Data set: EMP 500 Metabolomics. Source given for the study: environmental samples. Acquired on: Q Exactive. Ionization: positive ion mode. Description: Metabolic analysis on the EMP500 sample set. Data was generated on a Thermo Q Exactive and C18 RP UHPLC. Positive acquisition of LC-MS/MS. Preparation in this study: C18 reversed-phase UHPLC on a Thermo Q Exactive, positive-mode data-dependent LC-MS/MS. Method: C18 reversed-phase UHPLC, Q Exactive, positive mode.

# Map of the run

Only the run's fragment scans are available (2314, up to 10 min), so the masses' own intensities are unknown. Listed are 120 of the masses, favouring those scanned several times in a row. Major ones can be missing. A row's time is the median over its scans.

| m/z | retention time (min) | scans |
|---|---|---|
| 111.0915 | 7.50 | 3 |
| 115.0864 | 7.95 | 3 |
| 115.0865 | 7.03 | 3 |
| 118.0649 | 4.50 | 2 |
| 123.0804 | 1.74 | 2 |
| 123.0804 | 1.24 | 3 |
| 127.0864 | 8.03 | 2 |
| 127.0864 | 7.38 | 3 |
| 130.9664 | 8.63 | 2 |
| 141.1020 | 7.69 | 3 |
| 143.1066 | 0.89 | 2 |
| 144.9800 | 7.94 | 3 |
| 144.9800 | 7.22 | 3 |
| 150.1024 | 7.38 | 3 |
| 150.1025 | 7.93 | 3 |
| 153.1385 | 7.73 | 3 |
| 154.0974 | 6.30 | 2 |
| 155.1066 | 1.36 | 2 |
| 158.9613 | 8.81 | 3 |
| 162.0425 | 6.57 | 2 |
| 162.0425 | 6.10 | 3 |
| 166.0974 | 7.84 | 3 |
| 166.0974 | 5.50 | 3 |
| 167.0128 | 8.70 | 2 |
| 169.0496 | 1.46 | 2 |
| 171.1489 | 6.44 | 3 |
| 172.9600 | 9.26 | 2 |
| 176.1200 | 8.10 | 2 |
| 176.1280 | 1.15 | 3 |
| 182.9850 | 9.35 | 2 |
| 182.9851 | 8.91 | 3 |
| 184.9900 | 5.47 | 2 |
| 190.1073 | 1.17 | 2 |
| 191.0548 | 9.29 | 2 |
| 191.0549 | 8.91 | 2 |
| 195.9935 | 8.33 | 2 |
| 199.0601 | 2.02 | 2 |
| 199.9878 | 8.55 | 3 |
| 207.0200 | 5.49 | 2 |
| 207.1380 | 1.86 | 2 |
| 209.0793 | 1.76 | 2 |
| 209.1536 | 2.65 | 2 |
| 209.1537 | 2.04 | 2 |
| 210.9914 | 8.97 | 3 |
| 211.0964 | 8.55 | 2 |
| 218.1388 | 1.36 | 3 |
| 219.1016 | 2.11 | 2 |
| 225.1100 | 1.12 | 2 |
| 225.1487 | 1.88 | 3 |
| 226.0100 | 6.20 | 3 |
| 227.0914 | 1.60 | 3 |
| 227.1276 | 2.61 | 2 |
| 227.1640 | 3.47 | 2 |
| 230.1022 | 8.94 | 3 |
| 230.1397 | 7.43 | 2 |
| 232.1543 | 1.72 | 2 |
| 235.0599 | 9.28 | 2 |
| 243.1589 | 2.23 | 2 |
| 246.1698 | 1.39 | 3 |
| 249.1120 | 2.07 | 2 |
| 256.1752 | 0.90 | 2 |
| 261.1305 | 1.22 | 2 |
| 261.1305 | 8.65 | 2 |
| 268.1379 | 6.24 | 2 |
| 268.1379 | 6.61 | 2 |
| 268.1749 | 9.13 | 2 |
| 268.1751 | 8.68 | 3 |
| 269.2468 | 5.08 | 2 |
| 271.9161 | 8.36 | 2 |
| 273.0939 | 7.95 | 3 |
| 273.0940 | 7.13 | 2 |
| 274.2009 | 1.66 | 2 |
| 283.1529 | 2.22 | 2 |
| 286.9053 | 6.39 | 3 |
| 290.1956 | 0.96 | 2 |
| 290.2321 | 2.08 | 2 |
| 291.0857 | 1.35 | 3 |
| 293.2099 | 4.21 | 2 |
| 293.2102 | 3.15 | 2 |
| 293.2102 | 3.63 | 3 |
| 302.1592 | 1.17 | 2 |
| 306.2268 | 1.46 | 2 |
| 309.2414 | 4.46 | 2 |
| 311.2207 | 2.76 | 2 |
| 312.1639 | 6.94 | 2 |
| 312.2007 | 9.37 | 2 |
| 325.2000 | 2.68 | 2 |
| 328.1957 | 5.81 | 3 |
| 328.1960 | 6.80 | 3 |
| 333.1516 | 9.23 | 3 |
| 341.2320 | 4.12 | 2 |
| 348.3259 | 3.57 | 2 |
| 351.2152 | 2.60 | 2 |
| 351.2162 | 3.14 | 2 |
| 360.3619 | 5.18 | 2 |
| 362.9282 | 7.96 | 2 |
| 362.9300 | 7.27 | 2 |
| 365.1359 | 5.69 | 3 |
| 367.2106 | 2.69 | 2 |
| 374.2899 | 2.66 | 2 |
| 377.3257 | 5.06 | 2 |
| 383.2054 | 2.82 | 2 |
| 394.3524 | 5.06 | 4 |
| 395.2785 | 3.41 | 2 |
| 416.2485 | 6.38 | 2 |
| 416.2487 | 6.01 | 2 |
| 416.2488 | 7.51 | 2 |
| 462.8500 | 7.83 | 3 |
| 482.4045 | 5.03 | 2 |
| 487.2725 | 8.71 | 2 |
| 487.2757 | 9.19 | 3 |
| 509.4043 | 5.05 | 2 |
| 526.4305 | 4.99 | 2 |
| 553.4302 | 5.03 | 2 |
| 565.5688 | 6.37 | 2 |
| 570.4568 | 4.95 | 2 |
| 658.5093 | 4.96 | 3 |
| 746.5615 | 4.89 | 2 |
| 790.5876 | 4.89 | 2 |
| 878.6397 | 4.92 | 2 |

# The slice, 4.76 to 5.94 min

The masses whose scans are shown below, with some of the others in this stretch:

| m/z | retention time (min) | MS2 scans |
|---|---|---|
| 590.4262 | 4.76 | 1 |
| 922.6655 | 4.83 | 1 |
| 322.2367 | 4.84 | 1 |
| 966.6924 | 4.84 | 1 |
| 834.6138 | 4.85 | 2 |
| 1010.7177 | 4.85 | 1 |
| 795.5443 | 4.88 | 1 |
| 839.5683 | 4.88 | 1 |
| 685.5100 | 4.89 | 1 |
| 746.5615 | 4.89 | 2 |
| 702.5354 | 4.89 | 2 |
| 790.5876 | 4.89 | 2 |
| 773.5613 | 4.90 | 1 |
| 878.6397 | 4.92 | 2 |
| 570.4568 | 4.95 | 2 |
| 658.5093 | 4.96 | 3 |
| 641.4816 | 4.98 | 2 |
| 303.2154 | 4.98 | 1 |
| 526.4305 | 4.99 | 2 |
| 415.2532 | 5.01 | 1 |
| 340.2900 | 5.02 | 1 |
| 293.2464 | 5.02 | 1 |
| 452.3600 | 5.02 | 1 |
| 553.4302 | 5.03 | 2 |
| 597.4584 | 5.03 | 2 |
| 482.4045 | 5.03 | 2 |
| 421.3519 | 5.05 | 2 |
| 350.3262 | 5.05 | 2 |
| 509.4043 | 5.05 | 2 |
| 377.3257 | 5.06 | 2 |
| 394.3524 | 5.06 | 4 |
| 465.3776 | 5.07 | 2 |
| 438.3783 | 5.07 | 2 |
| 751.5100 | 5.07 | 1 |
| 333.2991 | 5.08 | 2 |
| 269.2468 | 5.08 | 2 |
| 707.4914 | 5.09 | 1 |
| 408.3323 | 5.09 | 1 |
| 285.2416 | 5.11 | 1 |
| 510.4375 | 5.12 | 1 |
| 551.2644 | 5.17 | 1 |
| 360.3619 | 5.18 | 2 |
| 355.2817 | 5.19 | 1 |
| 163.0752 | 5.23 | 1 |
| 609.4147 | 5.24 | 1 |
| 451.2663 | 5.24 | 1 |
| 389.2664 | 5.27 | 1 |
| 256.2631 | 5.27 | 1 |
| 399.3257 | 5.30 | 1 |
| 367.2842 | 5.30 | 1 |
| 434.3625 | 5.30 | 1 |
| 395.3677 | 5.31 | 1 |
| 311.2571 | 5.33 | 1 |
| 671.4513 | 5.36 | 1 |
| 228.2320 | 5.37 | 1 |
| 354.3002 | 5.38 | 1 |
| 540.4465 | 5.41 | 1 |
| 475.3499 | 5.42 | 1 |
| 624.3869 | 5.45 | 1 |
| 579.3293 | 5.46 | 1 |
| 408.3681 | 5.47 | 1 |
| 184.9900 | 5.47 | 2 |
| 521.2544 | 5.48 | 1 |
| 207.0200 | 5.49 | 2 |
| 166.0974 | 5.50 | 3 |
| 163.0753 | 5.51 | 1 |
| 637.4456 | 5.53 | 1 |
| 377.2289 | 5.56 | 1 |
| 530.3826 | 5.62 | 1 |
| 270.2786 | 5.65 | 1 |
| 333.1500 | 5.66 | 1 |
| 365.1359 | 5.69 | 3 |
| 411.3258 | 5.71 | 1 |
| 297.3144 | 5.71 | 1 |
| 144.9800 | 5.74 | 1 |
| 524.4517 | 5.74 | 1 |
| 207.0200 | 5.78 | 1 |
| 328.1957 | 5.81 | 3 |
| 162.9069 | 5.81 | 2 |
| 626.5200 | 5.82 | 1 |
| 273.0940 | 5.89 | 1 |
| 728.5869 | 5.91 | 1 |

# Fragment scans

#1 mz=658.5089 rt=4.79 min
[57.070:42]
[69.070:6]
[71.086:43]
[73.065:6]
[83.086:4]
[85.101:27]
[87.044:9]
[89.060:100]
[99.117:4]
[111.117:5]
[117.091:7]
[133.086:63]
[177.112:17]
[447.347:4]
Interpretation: Tentatively C13-Alcohol-10-ethoxylate, CCCCCCCCCCCCCOCCOCCOCCOCCOCCOCCOCCOCCOCCOCCO or a related isomer (C33H68O11, [M+NH4]+). (p = 0.53). Likely class: Organooxygen compounds.
Annotated peaks: 57.070: C4H9+; 69.070: C5H9+; 71.086: C5H11+; 73.065: C4H9O+; 85.101: C6H13+; 87.044: C4H7O2+; 89.060: C4H9O2+; 99.117: C7H15+; 111.117: C8H15+; 117.091: C6H13O2+; 133.086: C6H13O3+; 177.112: C8H17O4+
Candidates for C33H68O11 [M+NH4]+, with the chance of each: C13-Alcohol-10-ethoxylate, CCCCCCCCCCCCCOCCOCCOCCOCCOCCOCCOCCOCCOCCOCCO, p=0.38; CC(C)CCCCCCCCCCOCCOCCOCCOCCOCCOCCOCCOCCOCCOCCO, p=0.04; not listed, p=0.58

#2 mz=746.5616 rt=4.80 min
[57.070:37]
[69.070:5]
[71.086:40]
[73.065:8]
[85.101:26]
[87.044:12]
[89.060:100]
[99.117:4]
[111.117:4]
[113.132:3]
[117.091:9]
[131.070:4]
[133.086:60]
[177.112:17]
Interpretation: Ion C37H80NO13+, likely [M+NH4]+ of C37H76O13; structure open. (p = 0.98). Likely class: Organooxygen compounds.
Annotated peaks: 57.070: C4H9+; 69.070: C5H9+; 71.086: C5H11+; 73.065: C4H9O+; 85.101: C6H13+; 87.044: C4H7O2+; 89.060: C4H9O2+; 111.117: C8H15+; 117.091: C6H13O2+; 133.086: C6H13O3+; 177.112: C8H17O4+

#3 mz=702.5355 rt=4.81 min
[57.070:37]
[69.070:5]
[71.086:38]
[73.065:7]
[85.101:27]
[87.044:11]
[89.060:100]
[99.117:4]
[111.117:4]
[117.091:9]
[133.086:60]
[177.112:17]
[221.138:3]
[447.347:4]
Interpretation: Ion C35H76NO12+, likely [M+NH4]+ of C35H72O12; structure open. (p = 0.96). Likely class: Organooxygen compounds.
Annotated peaks: 57.070: C4H9+; 69.070: C5H9+; 71.086: C5H11+; 73.065: C4H9O+; 85.101: C6H13+; 87.044: C4H7O2+; 89.060: C4H9O2+; 99.117: C7H15+; 111.117: C8H15+; 117.091: C6H13O2+; 133.086: C6H13O3+; 177.112: C8H17O4+

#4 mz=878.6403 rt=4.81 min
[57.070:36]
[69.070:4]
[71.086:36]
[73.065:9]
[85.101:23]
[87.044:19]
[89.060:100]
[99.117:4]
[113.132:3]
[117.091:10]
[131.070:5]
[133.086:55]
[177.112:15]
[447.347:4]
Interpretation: Tentatively CCCCCCCCCCCCCOCCOCCOCCOCCOCCOCCOCCOCCOCCOCCOCCOCCOCCOCCOCCO or a related isomer (C43H88O16, [M+NH4]+). (p = 0.51). Likely class: Organooxygen compounds.
Annotated peaks: 57.070: C4H9+; 69.070: C5H9+; 71.086: C5H11+; 73.065: C4H9O+; 85.101: C6H13+; 87.044: C4H7O2+; 89.060: C4H9O2+; 117.091: C6H13O2+; 131.070: C6H11O3+; 133.086: C6H13O3+; 177.112: C8H17O4+; 447.347: C28H47O4+
Candidates for C43H88O16 [M+NH4]+, with the chance of each: CCCCCCCCCCCCCOCCOCCOCCOCCOCCOCCOCCOCCOCCOCCOCCOCCOCCOCCOCCO, p=0.28; CC(C)CCCCCCCCCCOCCOCCOCCOCCOCCOCCOCCOCCOCCOCCOCCOCCOCCOCCOCCO, p=0.07; not listed, p=0.65

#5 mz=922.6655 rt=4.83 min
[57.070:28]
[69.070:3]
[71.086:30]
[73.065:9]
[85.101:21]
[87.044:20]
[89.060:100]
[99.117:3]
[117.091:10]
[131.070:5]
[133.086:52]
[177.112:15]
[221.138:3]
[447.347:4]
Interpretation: Tentatively CCCCCCCCCCCCCOCCOCCOCCOCCOCCOCCOCCOCCOCCOCCOCCOCCOCCOCCOCCOCCO or a related isomer (C45H92O17, [M+NH4]+). (p = 0.51).
Annotated peaks: 57.070: C4H9+; 71.086: C5H11+; 73.065: C4H9O+; 85.101: C6H13+; 87.044: C4H7O2+; 89.060: C4H9O2+; 117.091: C6H13O2+; 131.070: C6H11O3+; 133.086: C6H13O3+; 177.112: C8H17O4+; 447.347: C28H47O4+
Candidates for C45H92O17 [M+NH4]+, with the chance of each: CCCCCCCCCCCCCOCCOCCOCCOCCOCCOCCOCCOCCOCCOCCOCCOCCOCCOCCOCCOCCO, p=0.33; CC(C)CCCCCCCCCCOCCOCCOCCOCCOCCOCCOCCOCCOCCOCCOCCOCCOCCOCCOCCOCCO, p=0.09; not listed, p=0.58

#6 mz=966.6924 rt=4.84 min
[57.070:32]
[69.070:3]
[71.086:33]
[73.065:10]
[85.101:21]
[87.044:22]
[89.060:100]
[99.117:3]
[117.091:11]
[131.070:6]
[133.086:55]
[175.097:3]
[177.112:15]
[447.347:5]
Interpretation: Tentatively CCCCCCCCCCCCCOCCOCCOCCOCCOCCOCCOCCOCCOCCOCCOCCOCCOCCOCCOCCOCCOCCO or a related isomer (C47H96O18, [M+NH4]+). (p = 0.51).
Annotated peaks: 57.070: C4H9+; 71.086: C5H11+; 73.065: C4H9O+; 85.101: C6H13+; 87.044: C4H7O2+; 89.060: C4H9O2+; 117.091: C6H13O2+; 131.070: C6H11O3+; 133.086: C6H13O3+; 177.112: C8H17O4+; 447.347: C28H47O4+
Candidates for C47H96O18 [M+NH4]+, with the chance of each: CCCCCCCCCCCCCOCCOCCOCCOCCOCCOCCOCCOCCOCCOCCOCCOCCOCCOCCOCCOCCOCCO, p=0.28; CC(C)CCCCCCCCCCOCCOCCOCCOCCOCCOCCOCCOCCOCCOCCOCCOCCOCCOCCOCCOCCOCCO, p=0.15; not listed, p=0.57

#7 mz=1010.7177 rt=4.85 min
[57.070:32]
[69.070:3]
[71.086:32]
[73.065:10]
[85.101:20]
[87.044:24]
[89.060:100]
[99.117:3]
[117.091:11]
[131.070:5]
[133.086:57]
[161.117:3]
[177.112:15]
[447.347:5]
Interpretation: Ion C49H104NO19+, likely [M+NH4]+ of C49H100O19; structure open. (p = 0.84).
Annotated peaks: 57.070: C4H9+; 71.086: C5H11+; 73.065: C4H9O+; 85.101: C6H13+; 87.044: C4H7O2+; 89.060: C4H9O2+; 117.091: C6H13O2+; 131.070: C6H11O3+; 133.086: C6H13O3+; 177.112: C8H17O4+; 447.347: C28H47O4+
Candidates for C49H100O19 [M+NH4]+, with the chance of each: CCCCCCCCCCCCCOCCOCCOCCOCCOCCOCCOCCOCCOCCOCCOCCOCCOCCOCCOCCOCCOCCOCCO, p=0.18; CC(C)CCCCCCCCCCOCCOCCOCCOCCOCCOCCOCCOCCOCCOCCOCCOCCOCCOCCOCCOCCOCCOCCO, p=0.05; not listed, p=0.77

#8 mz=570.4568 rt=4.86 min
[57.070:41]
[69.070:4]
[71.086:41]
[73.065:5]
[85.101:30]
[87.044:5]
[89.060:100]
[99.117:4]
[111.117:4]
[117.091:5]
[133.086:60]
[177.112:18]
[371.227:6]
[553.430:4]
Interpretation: Tentatively CCCCCCCCCCCCCOCCOCCOCCOCCOCCOCCOCCOCCO or a related isomer (C29H60O9, [M+NH4]+). (p = 0.52). Likely class: Organooxygen compounds.
Annotated peaks: 57.070: C4H9+; 69.070: C5H9+; 71.086: C5H11+; 73.065: C4H9O+; 85.101: C6H13+; 87.044: C4H7O2+; 89.060: C4H9O2+; 99.117: C7H15+; 111.117: C8H15+; 117.091: C6H13O2+; 133.086: C6H13O3+; 177.112: C8H17O4+; 371.227: C16H35O9+ loss of C13H29N
Candidates for C29H60O9 [M+NH4]+, with the chance of each: CCCCCCCCCCCCCOCCOCCOCCOCCOCCOCCOCCOCCO, p=0.41; CC(C)CCCCCCCCCCOCCOCCOCCOCCOCCOCCOCCOCCO, p=0.10; not listed, p=0.49

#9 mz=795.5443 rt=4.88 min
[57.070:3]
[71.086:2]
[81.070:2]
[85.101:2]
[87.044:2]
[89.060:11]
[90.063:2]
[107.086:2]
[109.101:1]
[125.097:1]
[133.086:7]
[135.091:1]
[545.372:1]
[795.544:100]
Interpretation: Ion C39H80NaO14+, likely [M+Na]+ of C39H80O14; structure open. (p = 0.79). Likely class: Organooxygen compounds. This ion alone may not settle the call.
Annotated peaks: 57.070: C4H9+; 71.086: C5H11+; 81.070: C6H9+; 85.101: C6H13+; 87.044: C4H7O2+; 89.060: C4H9O2+; 107.086: C8H11+; 109.101: C8H13+; 125.097: C8H13O+; 133.086: C6H13O3+; 795.544: C39H80NaO14+ precursor

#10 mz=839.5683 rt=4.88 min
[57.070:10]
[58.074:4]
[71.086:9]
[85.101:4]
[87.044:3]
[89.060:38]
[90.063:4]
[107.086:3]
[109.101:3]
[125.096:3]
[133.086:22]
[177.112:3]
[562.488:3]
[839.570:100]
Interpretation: Ion C41H84NaO15+, likely [M+Na]+ of C41H84O15; structure open. (p = 0.75). Likely class: Organooxygen compounds. This ion alone may not settle the call.
Annotated peaks: 57.070: C4H9+; 71.086: C5H11+; 85.101: C6H13+; 87.044: C4H7O2+; 89.060: C4H9O2+; 107.086: C8H11+; 109.101: C8H13+; 125.096: C8H13O+; 133.086: C6H13O3+; 177.112: C8H17O4+; 839.570: C41H84NaO15+ precursor

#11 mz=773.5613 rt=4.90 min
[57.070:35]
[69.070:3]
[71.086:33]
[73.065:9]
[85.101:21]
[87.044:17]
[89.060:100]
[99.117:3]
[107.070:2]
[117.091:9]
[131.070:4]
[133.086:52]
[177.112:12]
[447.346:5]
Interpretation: Appears at about the same time as scan 9, and the two masses fit one molecule, C39H80O14, as [M+Na]+ there and [M+H]+ here. The ion is then C39H81O14+.
Annotated peaks: 57.070: C4H9+; 71.086: C5H11+; 73.065: C4H9O+; 85.101: C6H13+; 87.044: C4H7O2+; 89.060: C4H9O2+; 117.091: C6H13O2+; 133.086: C6H13O3+; 177.112: C8H17O4+
Candidates for C39H80O14 [M+H]+, with the chance of each: CCCCCCCCCCCCCOCCOCCOCCOCCOCCOCCOCCOCCOCCOCCOCCOCCOCCO, p=0.29; CC(C)CCCCCCCCCCOCCOCCOCCOCCOCCOCCOCCOCCOCCOCCOCCOCCOCCO, p=0.04; not listed, p=0.67

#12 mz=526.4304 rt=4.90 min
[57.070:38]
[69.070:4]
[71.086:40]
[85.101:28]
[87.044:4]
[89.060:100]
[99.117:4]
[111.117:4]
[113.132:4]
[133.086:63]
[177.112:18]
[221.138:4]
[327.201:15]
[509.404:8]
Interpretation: Tentatively CCCCCCCCCCCCCOCCOCCOCCOCCOCCOCCOCCO or a related isomer (C27H56O8, [M+NH4]+). (p = 0.69). Likely class: Organooxygen compounds.
Annotated peaks: 57.070: C4H9+; 71.086: C5H11+; 85.101: C6H13+; 99.117: C7H15+; 327.201: C14H31O8+ loss of C13H29N; 509.404: C27H57O8+ loss of NH3

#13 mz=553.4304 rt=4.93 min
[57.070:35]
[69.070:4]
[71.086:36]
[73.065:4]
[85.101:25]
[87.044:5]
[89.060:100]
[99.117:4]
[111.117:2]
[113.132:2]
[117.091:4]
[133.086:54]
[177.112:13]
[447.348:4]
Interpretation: Appears at about the same time as scan 8, and the two masses fit one molecule, C29H60O9, as [M+NH4]+ there and [M+H]+ here. That would make the ion C29H61O9+.
Annotated peaks: 57.070: C4H9+; 69.070: C5H9+; 71.086: C5H11+; 73.065: C4H9O+; 85.101: C6H13+; 87.044: C4H7O2+; 89.060: C4H9O2+; 117.091: C6H13O2+; 133.086: C6H13O3+; 177.112: C8H17O4+
Candidates for C29H60O9 [M+H]+, with the chance of each: CCCCCCCCCCCCCOCCOCCOCCOCCOCCOCCOCCOCCO, p=0.27; CCCCCCC(C)CCCCCOCCOCCOCCOCCOCCOCCOCCOCCO (in silico), p=0.03; not listed, p=0.70

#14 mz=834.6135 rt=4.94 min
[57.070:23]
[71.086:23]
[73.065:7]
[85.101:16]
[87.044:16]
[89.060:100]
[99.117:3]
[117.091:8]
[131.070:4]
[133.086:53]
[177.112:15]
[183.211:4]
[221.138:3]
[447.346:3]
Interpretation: Appears at about the same time as scan 10, and together they fit one molecule, C41H84O15, as [M+Na]+ there and [M+NH4]+ here. The ion is then C41H88NO15+.
Annotated peaks: 57.070: C4H9+; 71.086: C5H11+; 73.065: C4H9O+; 85.101: C6H13+; 87.044: C4H7O2+; 89.060: C4H9O2+; 117.091: C6H13O2+; 131.070: C6H11O3+; 133.086: C6H13O3+; 177.112: C8H17O4+
Candidates for C41H84O15 [M+NH4]+, with the chance of each: CCCCCCCCCCCCCOCCOCCOCCOCCOCCOCCOCCOCCOCCOCCOCCOCCOCCOCCO, p=0.28; CC(C)CCCCCCCCCCOCCOCCOCCOCCOCCOCCOCCOCCOCCOCCOCCOCCOCCOCCO, p=0.06; not listed, p=0.66

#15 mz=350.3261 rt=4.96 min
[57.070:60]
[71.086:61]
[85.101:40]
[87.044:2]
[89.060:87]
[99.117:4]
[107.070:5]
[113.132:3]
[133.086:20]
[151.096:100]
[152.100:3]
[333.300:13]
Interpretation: Tentatively 2-[2-(2-tridecoxyethoxy)ethoxy]ethanol, CCCCCCCCCCCCCOCCOCCOCCO or a related isomer (C19H40O4, [M+NH4]+). (p = 0.59). Likely class: Organooxygen compounds.
Annotated peaks: 57.070: C4H9+; 71.086: C5H11+; 85.101: C6H13+; 99.117: C7H15+; 107.070: C4H11O3+; 151.096: C6H15O4+ loss of C13H29N; 333.300: C19H41O4+ loss of NH3

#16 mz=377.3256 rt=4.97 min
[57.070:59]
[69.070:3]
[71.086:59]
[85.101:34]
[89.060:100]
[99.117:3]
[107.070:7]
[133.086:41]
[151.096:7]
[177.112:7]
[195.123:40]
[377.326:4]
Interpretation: Tentatively 2-[2-[2-(2-tridecoxyethoxy)ethoxy]ethoxy]ethanol, CCCCCCCCCCCCCOCCOCCOCCOCCO or a related isomer (C21H44O5, [M+H]+). (p = 0.58). Likely class: Organooxygen compounds.
Annotated peaks: 57.070: C4H9+; 71.086: C5H11+; 85.101: C6H13+; 107.070: C4H11O3+; 151.096: C6H15O4+; 195.123: C8H19O5+ loss of C13H26; 377.326: C21H45O5+ precursor

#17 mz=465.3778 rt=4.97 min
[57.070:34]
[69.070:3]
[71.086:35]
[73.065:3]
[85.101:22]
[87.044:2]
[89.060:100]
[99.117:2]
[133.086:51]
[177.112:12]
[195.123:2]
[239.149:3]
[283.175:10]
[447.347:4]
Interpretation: Ion C25H53O7+, likely [M+H]+ of C25H52O7; structure open. (p = 0.97). Likely class: Organooxygen compounds.
Annotated peaks: 57.070: C4H9+; 71.086: C5H11+; 85.101: C6H13+; 283.175: C12H27O7+ loss of C13H26

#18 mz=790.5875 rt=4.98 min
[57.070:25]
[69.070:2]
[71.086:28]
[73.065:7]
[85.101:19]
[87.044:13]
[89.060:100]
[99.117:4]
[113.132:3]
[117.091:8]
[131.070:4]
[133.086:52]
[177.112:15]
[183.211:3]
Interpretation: Appears at about the same time as scan 9, and together they fit one molecule, C39H80O14, as [M+Na]+ there and [M+NH4]+ here. That would make the ion C39H84NO14+.
Annotated peaks: 57.070: C4H9+; 71.086: C5H11+; 73.065: C4H9O+; 85.101: C6H13+; 87.044: C4H7O2+; 89.060: C4H9O2+; 117.091: C6H13O2+; 133.086: C6H13O3+; 177.112: C8H17O4+
Candidates for C39H80O14 [M+NH4]+, with the chance of each: CCCCCCCCCCCCCOCCOCCOCCOCCOCCOCCOCCOCCOCCOCCOCCOCCOCCO, p=0.26; CC(C)CCCCCCCCCCOCCOCCOCCOCCOCCOCCOCCOCCOCCOCCOCCOCCOCCO, p=0.05; not listed, p=0.69

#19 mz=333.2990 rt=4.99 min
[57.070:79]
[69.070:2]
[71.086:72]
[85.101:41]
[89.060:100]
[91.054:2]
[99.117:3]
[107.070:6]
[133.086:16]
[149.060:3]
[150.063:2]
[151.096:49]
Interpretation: Elutes with scan 15, and the two masses fit one molecule, C19H40O4, as [M+NH4]+ there and [M+H]+ here. Tentatively 2-[2-(2-tridecoxyethoxy)ethoxy]ethanol, CCCCCCCCCCCCCOCCOCCOCCO or a related isomer (C19H40O4, [M+H]+). (p = 0.65). Likely class: Organooxygen compounds.
Annotated peaks: 57.070: C4H9+; 71.086: C5H11+; 85.101: C6H13+; 107.070: C4H11O3+; 151.096: C6H15O4+ loss of C13H26

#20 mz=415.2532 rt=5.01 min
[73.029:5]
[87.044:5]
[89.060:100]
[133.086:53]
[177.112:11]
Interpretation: C18H38O10, [M+H]+: Nonaethylene glycol or an isomer (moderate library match). OCCOCCOCCOCCOCCOCCOCCOCCOCCO. Compound class: Organooxygen compounds.
Annotated peaks: 87.044: C4H7O2+; 89.060: C4H9O2+; 133.086: C6H13O3+; 177.112: C8H17O4+

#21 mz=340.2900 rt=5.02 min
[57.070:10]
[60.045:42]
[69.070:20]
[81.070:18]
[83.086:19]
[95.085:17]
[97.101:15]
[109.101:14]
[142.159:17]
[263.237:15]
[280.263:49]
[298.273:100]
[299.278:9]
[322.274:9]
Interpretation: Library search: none. No confident formula. Low-mass fragments fit 109.101 C8H13+, 97.101 C7H13+, 95.085 C7H11+, 83.086 C6H11+, 81.070 C6H9+, 69.070 C5H9+, 60.045 C2H6NO+, 57.070 C4H9+.

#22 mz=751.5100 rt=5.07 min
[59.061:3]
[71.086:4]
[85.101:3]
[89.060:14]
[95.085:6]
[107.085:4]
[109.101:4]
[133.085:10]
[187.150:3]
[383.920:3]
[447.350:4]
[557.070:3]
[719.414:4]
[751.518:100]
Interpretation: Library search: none. No confident formula. Low-mass fragments fit 109.101 C8H13+, 107.085 C8H11+, 95.085 C7H11+, 89.060 C4H9O2+, 85.101 C6H13+, 71.086 C5H11+, 59.061 C2H7N2+.

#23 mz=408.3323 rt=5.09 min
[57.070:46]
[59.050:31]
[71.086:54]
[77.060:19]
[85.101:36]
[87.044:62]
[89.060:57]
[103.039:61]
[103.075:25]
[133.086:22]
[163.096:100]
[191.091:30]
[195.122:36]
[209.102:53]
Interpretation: Ion C21H46NO6+, likely [M+NH4]+ of C21H42O6; structure open. (p = 0.99). Likely class: Carboxylic acids and derivatives.
Annotated peaks: 57.070: C4H9+; 59.050: C3H7O+; 71.086: C5H11+; 77.060: C3H9O2+; 85.101: C6H13+; 87.044: C4H7O2+; 103.039: C4H7O3+; 103.075: C5H11O2+; 163.096: C7H15O4+; 191.091: C8H15O5+; 195.122: C8H19O5+; 209.102: C8H17O6+ loss of C13H29N

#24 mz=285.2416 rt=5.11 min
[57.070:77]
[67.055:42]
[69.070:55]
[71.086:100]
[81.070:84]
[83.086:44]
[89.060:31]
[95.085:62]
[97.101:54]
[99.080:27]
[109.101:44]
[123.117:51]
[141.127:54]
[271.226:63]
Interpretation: Ion C17H33O3+, likely [M+H]+ of C17H32O3; structure open. (p = 0.82).
Annotated peaks: 57.070: C4H9+; 67.055: C5H7+; 69.070: C5H9+; 71.086: C5H11+; 81.070: C6H9+; 83.086: C6H11+; 95.085: C7H11+ loss of C10H22O3; 97.101: C7H13+ loss of C10H20O3; 99.080: C6H11O+ loss of C11H22O2; 109.101: C8H13+ loss of C9H20O3; 123.117: C9H15+ loss of C8H18O3; 141.127: C9H17O+ loss of C8H16O2; 271.226: C16H31O3+ loss of CH2

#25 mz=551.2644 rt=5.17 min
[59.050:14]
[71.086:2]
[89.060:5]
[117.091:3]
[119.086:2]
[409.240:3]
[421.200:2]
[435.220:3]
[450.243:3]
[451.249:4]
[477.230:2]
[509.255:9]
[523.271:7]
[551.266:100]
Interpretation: Best ion formula, uncertain: C33H35N4O4+. (p = 0.51).
Annotated peaks: 59.050: C3H7O+; 71.086: C5H11+; 117.091: C6H13O2+; 119.086: C9H11+; 435.220: C28H27N4O+ loss of C5H8O3; 450.243: C31H32NO2+ loss of C2H3N3O2; 451.249: C29H31N4O+ loss of C4H4O3; 477.230: C30H29N4O2+ loss of C3H6O2; 509.255: C31H33N4O3+ loss of C2H2O; 523.271: C32H35N4O3+ loss of CO; 551.266: C33H35N4O4+ precursor

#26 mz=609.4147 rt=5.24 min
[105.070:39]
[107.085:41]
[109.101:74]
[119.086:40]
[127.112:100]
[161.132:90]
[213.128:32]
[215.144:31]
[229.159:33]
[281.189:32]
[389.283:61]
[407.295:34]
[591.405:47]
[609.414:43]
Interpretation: The ion is C38H57O6+. (p = 0.91).
Annotated peaks: 105.070: C8H9+; 107.085: C8H11+; 109.101: C8H13+; 119.086: C9H11+; 127.112: C8H15O+; 161.132: C12H17+; 213.128: C15H17O+; 215.144: C15H19O+; 229.159: C16H21O+; 281.189: C20H25O+; 389.283: C28H37O+; 407.295: C28H39O2+; 591.405: C38H55O5+ loss of H2O; 609.414: C38H57O6+ precursor

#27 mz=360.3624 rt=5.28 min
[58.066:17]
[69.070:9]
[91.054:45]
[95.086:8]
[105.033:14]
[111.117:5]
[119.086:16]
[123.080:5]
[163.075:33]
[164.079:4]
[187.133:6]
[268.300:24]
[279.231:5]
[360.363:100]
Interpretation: [M]+ of C25H46N: Cetalkonium, CCCCCCCCCCCCCCCC[N+](C)(C)Cc1ccccc1, or an isomer much like it. (p = 0.92). Likely class: Benzene and substituted derivatives.
Annotated peaks: 58.066: C3H8N+; 69.070: C5H9+; 91.054: C7H7+; 95.086: C7H11+; 111.117: C8H15+; 119.086: C9H11+; 268.300: C18H38N+ loss of C7H8; 360.363: C25H46N+ precursor

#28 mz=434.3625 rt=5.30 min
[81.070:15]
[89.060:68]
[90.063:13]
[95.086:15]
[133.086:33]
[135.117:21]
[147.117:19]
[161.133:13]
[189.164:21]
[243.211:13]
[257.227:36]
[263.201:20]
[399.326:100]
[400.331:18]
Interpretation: The ion is C27H48NO3+. (p = 1.00). Likely class: Steroids and steroid derivatives.
Annotated peaks: 81.070: C6H9+; 95.086: C7H11+; 135.117: C10H15+; 147.117: C11H15+; 161.133: C12H17+; 189.164: C14H21+; 243.211: C18H27+ loss of C9H21NO3; 257.227: C19H29+ loss of C8H19NO3; 263.201: C17H27O2+ loss of C10H21NO; 399.326: C27H43O2+ loss of H2O + NH3

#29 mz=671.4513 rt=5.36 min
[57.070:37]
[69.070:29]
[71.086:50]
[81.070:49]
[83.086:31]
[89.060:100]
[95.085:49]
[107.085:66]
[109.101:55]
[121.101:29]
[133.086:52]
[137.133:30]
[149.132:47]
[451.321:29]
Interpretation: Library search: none. Ranked ion formulas (unconfirmed): C40H63O8+, score 0.25. Low-mass fragments fit 149.132 C11H17+, 137.133 C10H17+, 121.101 C9H13+, 109.101 C8H13+, 107.085 C8H11+, 95.085 C7H11+, 89.060 C4H9O2+, 83.086 C6H11+, 81.070 C6H9+, 71.086 C5H11+, 69.070 C5H9+, 57.070 C4H9+.

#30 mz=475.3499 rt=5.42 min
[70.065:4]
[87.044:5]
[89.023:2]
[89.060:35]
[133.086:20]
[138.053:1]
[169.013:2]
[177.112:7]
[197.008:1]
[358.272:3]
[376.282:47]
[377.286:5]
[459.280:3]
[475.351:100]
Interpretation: Best ion formula, uncertain: C26H48N2NaO4+. This scan alone may not settle the call. (p = 0.68).
Annotated peaks: 70.065: C4H8N+; 87.044: C4H7O2+; 358.272: C21H37NNaO2+ loss of C5H11NO2; 376.282: C21H39NNaO3+ loss of C5H9NO; 475.351: C26H48N2NaO4+ precursor
Candidates for C26H48N2O4 [M+Na]+, with the chance of each: CCCCCCCCCCCCCCCCCC(=O)NC(C)C(=O)N1CCCC1C(=O)O (in silico), p=0.07; CCCCCCCCCCCCCCCC(=O)NC(C(=O)N1CCCC1C(=O)O)C(C)C (in silico), p=0.03; not listed, p=0.90

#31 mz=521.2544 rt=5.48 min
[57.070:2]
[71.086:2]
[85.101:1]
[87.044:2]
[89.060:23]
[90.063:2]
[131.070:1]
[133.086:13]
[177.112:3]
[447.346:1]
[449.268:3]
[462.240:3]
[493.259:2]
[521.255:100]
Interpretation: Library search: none. Ranked ion formulas (unconfirmed): C31H37O7+, score 0.26. Low-mass fragments fit 89.060 C4H9O2+, 87.044 C4H7O2+, 71.086 C5H11+, 57.070 C4H9+.

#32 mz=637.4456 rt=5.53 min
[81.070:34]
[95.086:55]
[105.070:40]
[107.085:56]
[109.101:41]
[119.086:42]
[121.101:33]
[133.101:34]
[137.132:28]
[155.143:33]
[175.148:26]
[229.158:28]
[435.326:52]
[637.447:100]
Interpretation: Best ion formula, uncertain: C40H61O6+. (p = 0.56).
Annotated peaks: 81.070: C6H9+; 95.086: C7H11+; 105.070: C8H9+; 107.085: C8H11+; 109.101: C8H13+; 119.086: C9H11+; 121.101: C9H13+; 133.101: C10H13+; 137.132: C10H17+; 155.143: C10H19O+; 175.148: C13H19+; 229.158: C16H21O+; 435.326: C30H43O2+; 637.447: C40H61O6+ precursor

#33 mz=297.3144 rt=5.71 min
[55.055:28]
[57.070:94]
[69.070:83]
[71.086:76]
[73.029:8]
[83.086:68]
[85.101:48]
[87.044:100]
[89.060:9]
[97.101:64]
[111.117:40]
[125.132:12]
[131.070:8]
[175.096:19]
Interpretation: The ion is C20H41O+. (p = 1.00).
Annotated peaks: 55.055: C4H7+; 57.070: C4H9+; 69.070: C5H9+; 71.086: C5H11+; 83.086: C6H11+; 85.101: C6H13+; 97.101: C7H13+; 111.117: C8H15+ loss of C12H26O; 125.132: C9H17+ loss of C11H24O

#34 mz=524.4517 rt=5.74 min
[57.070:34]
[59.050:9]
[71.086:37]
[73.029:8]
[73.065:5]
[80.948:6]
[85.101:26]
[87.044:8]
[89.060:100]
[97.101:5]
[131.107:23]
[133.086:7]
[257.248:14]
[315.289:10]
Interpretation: Ion C28H62NO7+, likely [M+NH4]+ of C28H58O7; structure open. (p = 0.98). Likely class: Organooxygen compounds.
Annotated peaks: 57.070: C4H9+; 59.050: C3H7O+; 71.086: C5H11+; 73.029: C3H5O2+; 73.065: C4H9O+; 85.101: C6H13+; 87.044: C4H7O2+; 97.101: C7H13+; 131.107: C7H15O2+; 257.248: C16H33O2+
Candidates for C28H58O7 [M+NH4]+, with the chance of each: CCCCCCCCCCCCOCC(C)OCC(C)OCC(C)OCC(C)OCCOCCO, p=0.16; not listed, p=0.84

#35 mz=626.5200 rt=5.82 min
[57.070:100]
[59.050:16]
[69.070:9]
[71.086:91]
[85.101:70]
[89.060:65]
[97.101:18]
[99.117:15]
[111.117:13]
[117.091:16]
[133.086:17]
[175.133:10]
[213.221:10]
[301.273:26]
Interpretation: Ion C33H72NO9+, likely [M+NH4]+ of C33H68O9; structure open. (p = 0.92). Likely class: Organooxygen compounds.
Annotated peaks: 57.070: C4H9+; 59.050: C3H7O+; 69.070: C5H9+; 71.086: C5H11+; 85.101: C6H13+; 97.101: C7H13+; 99.117: C7H15+; 111.117: C8H15+; 117.091: C6H13O2+; 175.133: C9H19O3+; 213.221: C14H29O+; 301.273: C18H37O3+
Candidates for C33H68O9 [M+NH4]+, with the chance of each: CCCCCCCCCCCCCCCCCOCCOCCOCCOCCOCCOCCOCCOCCO, p=0.18; CCCCCCCCCCCCCCCOCC(C)OCC(C)OCCOCCOCCOCCOCCOCCO, p=0.09; CCCCCCCCCCCCOCC(C)OCC(C)OCC(C)OCC(C)OCC(C)OCCOCCOCCO, p=0.06; not listed, p=0.67

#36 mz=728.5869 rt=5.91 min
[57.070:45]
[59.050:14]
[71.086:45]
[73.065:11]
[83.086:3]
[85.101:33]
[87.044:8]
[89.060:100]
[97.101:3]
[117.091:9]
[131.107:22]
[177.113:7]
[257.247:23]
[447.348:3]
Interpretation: Tentatively CCCCCCCCCCCCCCCCCCOCCOCCOCCOCCOCCOCCOCCOCCOCCOCCO or a related isomer (C38H78O11, [M+NH4]+). (p = 0.67). Likely class: Organooxygen compounds.
Annotated peaks: 57.070: C4H9+; 59.050: C3H7O+; 71.086: C5H11+; 73.065: C4H9O+; 85.101: C6H13+; 87.044: C4H7O2+; 117.091: C6H13O2+; 131.107: C7H15O2+; 257.247: C16H33O2+

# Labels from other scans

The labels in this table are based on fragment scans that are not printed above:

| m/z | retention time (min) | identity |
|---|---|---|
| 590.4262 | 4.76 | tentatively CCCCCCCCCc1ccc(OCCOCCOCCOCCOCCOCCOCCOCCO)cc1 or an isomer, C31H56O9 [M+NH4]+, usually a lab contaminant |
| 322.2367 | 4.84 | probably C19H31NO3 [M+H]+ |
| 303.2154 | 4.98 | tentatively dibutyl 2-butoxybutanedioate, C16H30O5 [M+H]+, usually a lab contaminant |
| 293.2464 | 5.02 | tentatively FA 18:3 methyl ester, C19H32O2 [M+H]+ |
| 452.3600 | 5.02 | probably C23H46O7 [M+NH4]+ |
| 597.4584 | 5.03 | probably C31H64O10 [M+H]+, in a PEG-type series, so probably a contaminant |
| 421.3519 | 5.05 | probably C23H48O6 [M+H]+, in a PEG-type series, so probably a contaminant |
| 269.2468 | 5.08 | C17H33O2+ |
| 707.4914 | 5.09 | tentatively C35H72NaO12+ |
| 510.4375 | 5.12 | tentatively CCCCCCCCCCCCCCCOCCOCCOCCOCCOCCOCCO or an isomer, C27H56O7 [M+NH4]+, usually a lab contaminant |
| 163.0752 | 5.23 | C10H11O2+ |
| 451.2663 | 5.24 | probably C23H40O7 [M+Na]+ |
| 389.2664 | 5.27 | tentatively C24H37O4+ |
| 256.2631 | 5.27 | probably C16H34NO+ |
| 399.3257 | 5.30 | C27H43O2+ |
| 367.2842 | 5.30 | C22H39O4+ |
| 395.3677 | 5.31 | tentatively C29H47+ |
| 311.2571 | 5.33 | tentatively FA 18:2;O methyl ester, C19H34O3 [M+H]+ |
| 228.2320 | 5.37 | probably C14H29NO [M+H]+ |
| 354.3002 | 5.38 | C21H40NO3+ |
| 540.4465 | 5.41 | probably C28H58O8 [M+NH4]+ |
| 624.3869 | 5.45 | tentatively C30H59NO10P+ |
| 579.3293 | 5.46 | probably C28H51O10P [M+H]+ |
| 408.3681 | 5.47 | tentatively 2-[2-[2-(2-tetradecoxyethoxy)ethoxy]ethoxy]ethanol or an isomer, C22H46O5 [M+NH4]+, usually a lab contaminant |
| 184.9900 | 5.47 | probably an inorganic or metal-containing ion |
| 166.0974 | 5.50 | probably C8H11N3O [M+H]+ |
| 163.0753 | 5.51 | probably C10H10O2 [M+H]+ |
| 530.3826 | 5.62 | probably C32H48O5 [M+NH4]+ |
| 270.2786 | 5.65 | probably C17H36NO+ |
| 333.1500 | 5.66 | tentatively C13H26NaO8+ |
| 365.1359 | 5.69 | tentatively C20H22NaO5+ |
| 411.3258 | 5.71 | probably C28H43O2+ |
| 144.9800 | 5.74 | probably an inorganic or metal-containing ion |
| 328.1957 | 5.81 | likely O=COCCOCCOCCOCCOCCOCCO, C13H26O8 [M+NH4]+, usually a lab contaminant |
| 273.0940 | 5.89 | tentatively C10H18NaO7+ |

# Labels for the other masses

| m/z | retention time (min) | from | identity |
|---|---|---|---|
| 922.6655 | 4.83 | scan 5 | tentatively CCCCCCCCCCCCCOCCOCCOCCOCCOCCOCCOCCOCCOCCOCCOCCOCCOCCOCCOCCOCCO or an isomer, C45H92O17 [M+NH4]+, usually a lab contaminant |
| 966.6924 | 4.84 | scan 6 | tentatively CCCCCCCCCCCCCOCCOCCOCCOCCOCCOCCOCCOCCOCCOCCOCCOCCOCCOCCOCCOCCOCCO or an isomer, C47H96O18 [M+NH4]+, usually a lab contaminant |
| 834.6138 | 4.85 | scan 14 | probably C41H84O15 [M+NH4]+, in a PEG-type series, so probably a contaminant |
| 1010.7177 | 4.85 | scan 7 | probably C49H100O19 [M+NH4]+, in a PEG-type series, so probably a contaminant |
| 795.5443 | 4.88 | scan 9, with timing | probably [M+Na]+ of the molecule that gives 773.5613 (C39H80O14), in a PEG-type series, so probably a contaminant |
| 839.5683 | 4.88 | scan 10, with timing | probably [M+Na]+ of the molecule that gives 834.6138 (C41H84O15), in a PEG-type series, so probably a contaminant |
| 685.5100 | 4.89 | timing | probably [M+H]+ of the molecule that gives 702.5354 (C35H72O12), in a PEG-type series, so probably a contaminant |
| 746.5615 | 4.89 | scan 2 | probably C37H76O13 [M+NH4]+, in a PEG-type series, so probably a contaminant |
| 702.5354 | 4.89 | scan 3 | probably C35H72O12 [M+NH4]+, in a PEG-type series, so probably a contaminant |
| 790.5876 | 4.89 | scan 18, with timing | probably [M+NH4]+ of the molecule that gives 773.5613 (C39H80O14), in a PEG-type series, so probably a contaminant |
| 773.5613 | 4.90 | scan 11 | probably C39H80O14 [M+H]+, in a PEG-type series, so probably a contaminant |
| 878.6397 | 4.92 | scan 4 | tentatively CCCCCCCCCCCCCOCCOCCOCCOCCOCCOCCOCCOCCOCCOCCOCCOCCOCCOCCOCCO or an isomer, C43H88O16 [M+NH4]+, usually a lab contaminant |
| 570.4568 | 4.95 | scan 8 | tentatively CCCCCCCCCCCCCOCCOCCOCCOCCOCCOCCOCCOCCO or an isomer, C29H60O9 [M+NH4]+, usually a lab contaminant |
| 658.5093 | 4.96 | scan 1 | tentatively C13-Alcohol-10-ethoxylate or an isomer, C33H68O11 [M+NH4]+, usually a lab contaminant |
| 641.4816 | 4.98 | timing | probably [M+H]+ of the molecule that gives 658.5093 (tentatively C13-Alcohol-10-ethoxylate or an isomer), usually a lab contaminant |
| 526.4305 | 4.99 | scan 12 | tentatively CCCCCCCCCCCCCOCCOCCOCCOCCOCCOCCOCCO or an isomer, C27H56O8 [M+NH4]+, usually a lab contaminant |
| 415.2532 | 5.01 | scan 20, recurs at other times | tentatively Nonaethylene glycol or an isomer, C18H38O10 [M+H]+, usually a lab contaminant (perhaps background, or a peak's tail) |
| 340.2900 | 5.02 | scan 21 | unknown |
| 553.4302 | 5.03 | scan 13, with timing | probably [M+H]+ of the molecule that gives 570.4568 (tentatively CCCCCCCCCCCCCOCCOCCOCCOCCOCCOCCOCCOCCO or an isomer), usually a lab contaminant |
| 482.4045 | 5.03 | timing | probably [M+NH4]+ of the molecule that gives 465.3776 (C25H52O7), in a PEG-type series, so probably a contaminant |
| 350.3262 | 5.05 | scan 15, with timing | probably [M+NH4]+ of the molecule that gives 333.2991 (tentatively 2-[2-(2-tridecoxyethoxy)ethoxy]ethanol or an isomer), usually a lab contaminant |
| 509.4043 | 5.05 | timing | probably [M+H]+ of the molecule that gives 526.4305 (tentatively CCCCCCCCCCCCCOCCOCCOCCOCCOCCOCCOCCO or an isomer), usually a lab contaminant |
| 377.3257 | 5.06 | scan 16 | tentatively 2-[2-[2-(2-tridecoxyethoxy)ethoxy]ethoxy]ethanol or an isomer, C21H44O5 [M+H]+, usually a lab contaminant |
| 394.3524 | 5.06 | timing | probably [M+NH4]+ of the molecule that gives 377.3257 (C21H44O5), usually a lab contaminant |
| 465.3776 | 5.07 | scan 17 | probably C25H52O7 [M+H]+, in a PEG-type series, so probably a contaminant |
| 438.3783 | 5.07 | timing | probably [M+NH4]+ of the molecule that gives 421.3519 (C23H48O6), in a PEG-type series, so probably a contaminant |
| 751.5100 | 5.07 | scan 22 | unknown |
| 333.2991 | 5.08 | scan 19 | tentatively 2-[2-(2-tridecoxyethoxy)ethoxy]ethanol or an isomer, C19H40O4 [M+H]+, usually a lab contaminant |
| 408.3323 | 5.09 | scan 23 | probably C21H42O6 [M+NH4]+ |
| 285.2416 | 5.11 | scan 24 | probably C17H32O3 [M+H]+ |
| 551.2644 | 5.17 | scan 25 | tentatively C33H35N4O4+ |
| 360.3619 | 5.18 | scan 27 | Cetalkonium or an isomer, C25H46N [M]+, usually a lab contaminant |
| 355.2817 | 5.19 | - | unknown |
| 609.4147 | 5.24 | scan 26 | C38H57O6+ |
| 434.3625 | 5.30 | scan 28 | C27H48NO3+ |
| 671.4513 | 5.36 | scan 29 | unknown |
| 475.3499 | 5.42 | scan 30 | tentatively C26H48N2NaO4+ |
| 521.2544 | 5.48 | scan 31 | unknown |
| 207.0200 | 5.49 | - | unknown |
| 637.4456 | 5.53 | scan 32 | tentatively C40H61O6+ |
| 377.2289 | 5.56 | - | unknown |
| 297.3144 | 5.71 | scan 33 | C20H41O+ |
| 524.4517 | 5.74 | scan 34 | probably C28H58O7 [M+NH4]+ |
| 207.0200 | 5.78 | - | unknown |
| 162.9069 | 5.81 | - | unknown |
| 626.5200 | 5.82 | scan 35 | probably C33H68O9 [M+NH4]+ |
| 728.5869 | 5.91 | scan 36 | tentatively CCCCCCCCCCCCCCCCCCOCCOCCOCCOCCOCCOCCOCCOCCOCCOCCO or an isomer, C38H78O11 [M+NH4]+, usually a lab contaminant |

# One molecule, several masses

- At 4.85 min, 2 masses probably come from one molecule, C41H84O15, in a PEG-type series, so probably a contaminant: 834.6138 [M+NH4]+ and 839.5683 [M+Na]+.
- At 4.89 min, 2 masses probably come from one molecule, C35H72O12, in a PEG-type series, so probably a contaminant: 702.5354 [M+NH4]+ and 685.5100 [M+H]+.
- At 4.90 min, 3 masses probably come from one molecule, C39H80O14, in a PEG-type series, so probably a contaminant: 773.5613 [M+H]+, 795.5443 [M+Na]+ and 790.5876 [M+NH4]+.
- At 4.95 min, 2 masses probably come from one molecule, tentatively CCCCCCCCCCCCCOCCOCCOCCOCCOCCOCCOCCOCCO or an isomer (C29H60O9), usually a lab contaminant: 570.4568 [M+NH4]+ and 553.4302 [M+H]+.
- At 4.96 min, 2 masses probably come from one molecule, tentatively C13-Alcohol-10-ethoxylate or an isomer (C33H68O11), usually a lab contaminant: 658.5093 [M+NH4]+ and 641.4816 [M+H]+.
- At 4.99 min, 2 masses probably come from one molecule, tentatively CCCCCCCCCCCCCOCCOCCOCCOCCOCCOCCOCCO or an isomer (C27H56O8), usually a lab contaminant: 526.4305 [M+NH4]+ and 509.4043 [M+H]+.
- At 5.05 min, 2 masses probably come from one molecule, C23H48O6, in a PEG-type series, so probably a contaminant: 421.3519 [M+H]+ and 438.3783 [M+NH4]+.
- At 5.06 min, 2 masses probably come from one molecule, tentatively 2-[2-[2-(2-tridecoxyethoxy)ethoxy]ethoxy]ethanol or an isomer (C21H44O5), usually a lab contaminant: 377.3257 [M+H]+ and 394.3524 [M+NH4]+.
- At 5.07 min, 2 masses probably come from one molecule, C25H52O7, in a PEG-type series, so probably a contaminant: 465.3776 [M+H]+ and 482.4045 [M+NH4]+.
- At 5.08 min, 2 masses probably come from one molecule, tentatively 2-[2-(2-tridecoxyethoxy)ethoxy]ethanol or an isomer (C19H40O4), usually a lab contaminant: 333.2991 [M+H]+ and 350.3262 [M+NH4]+.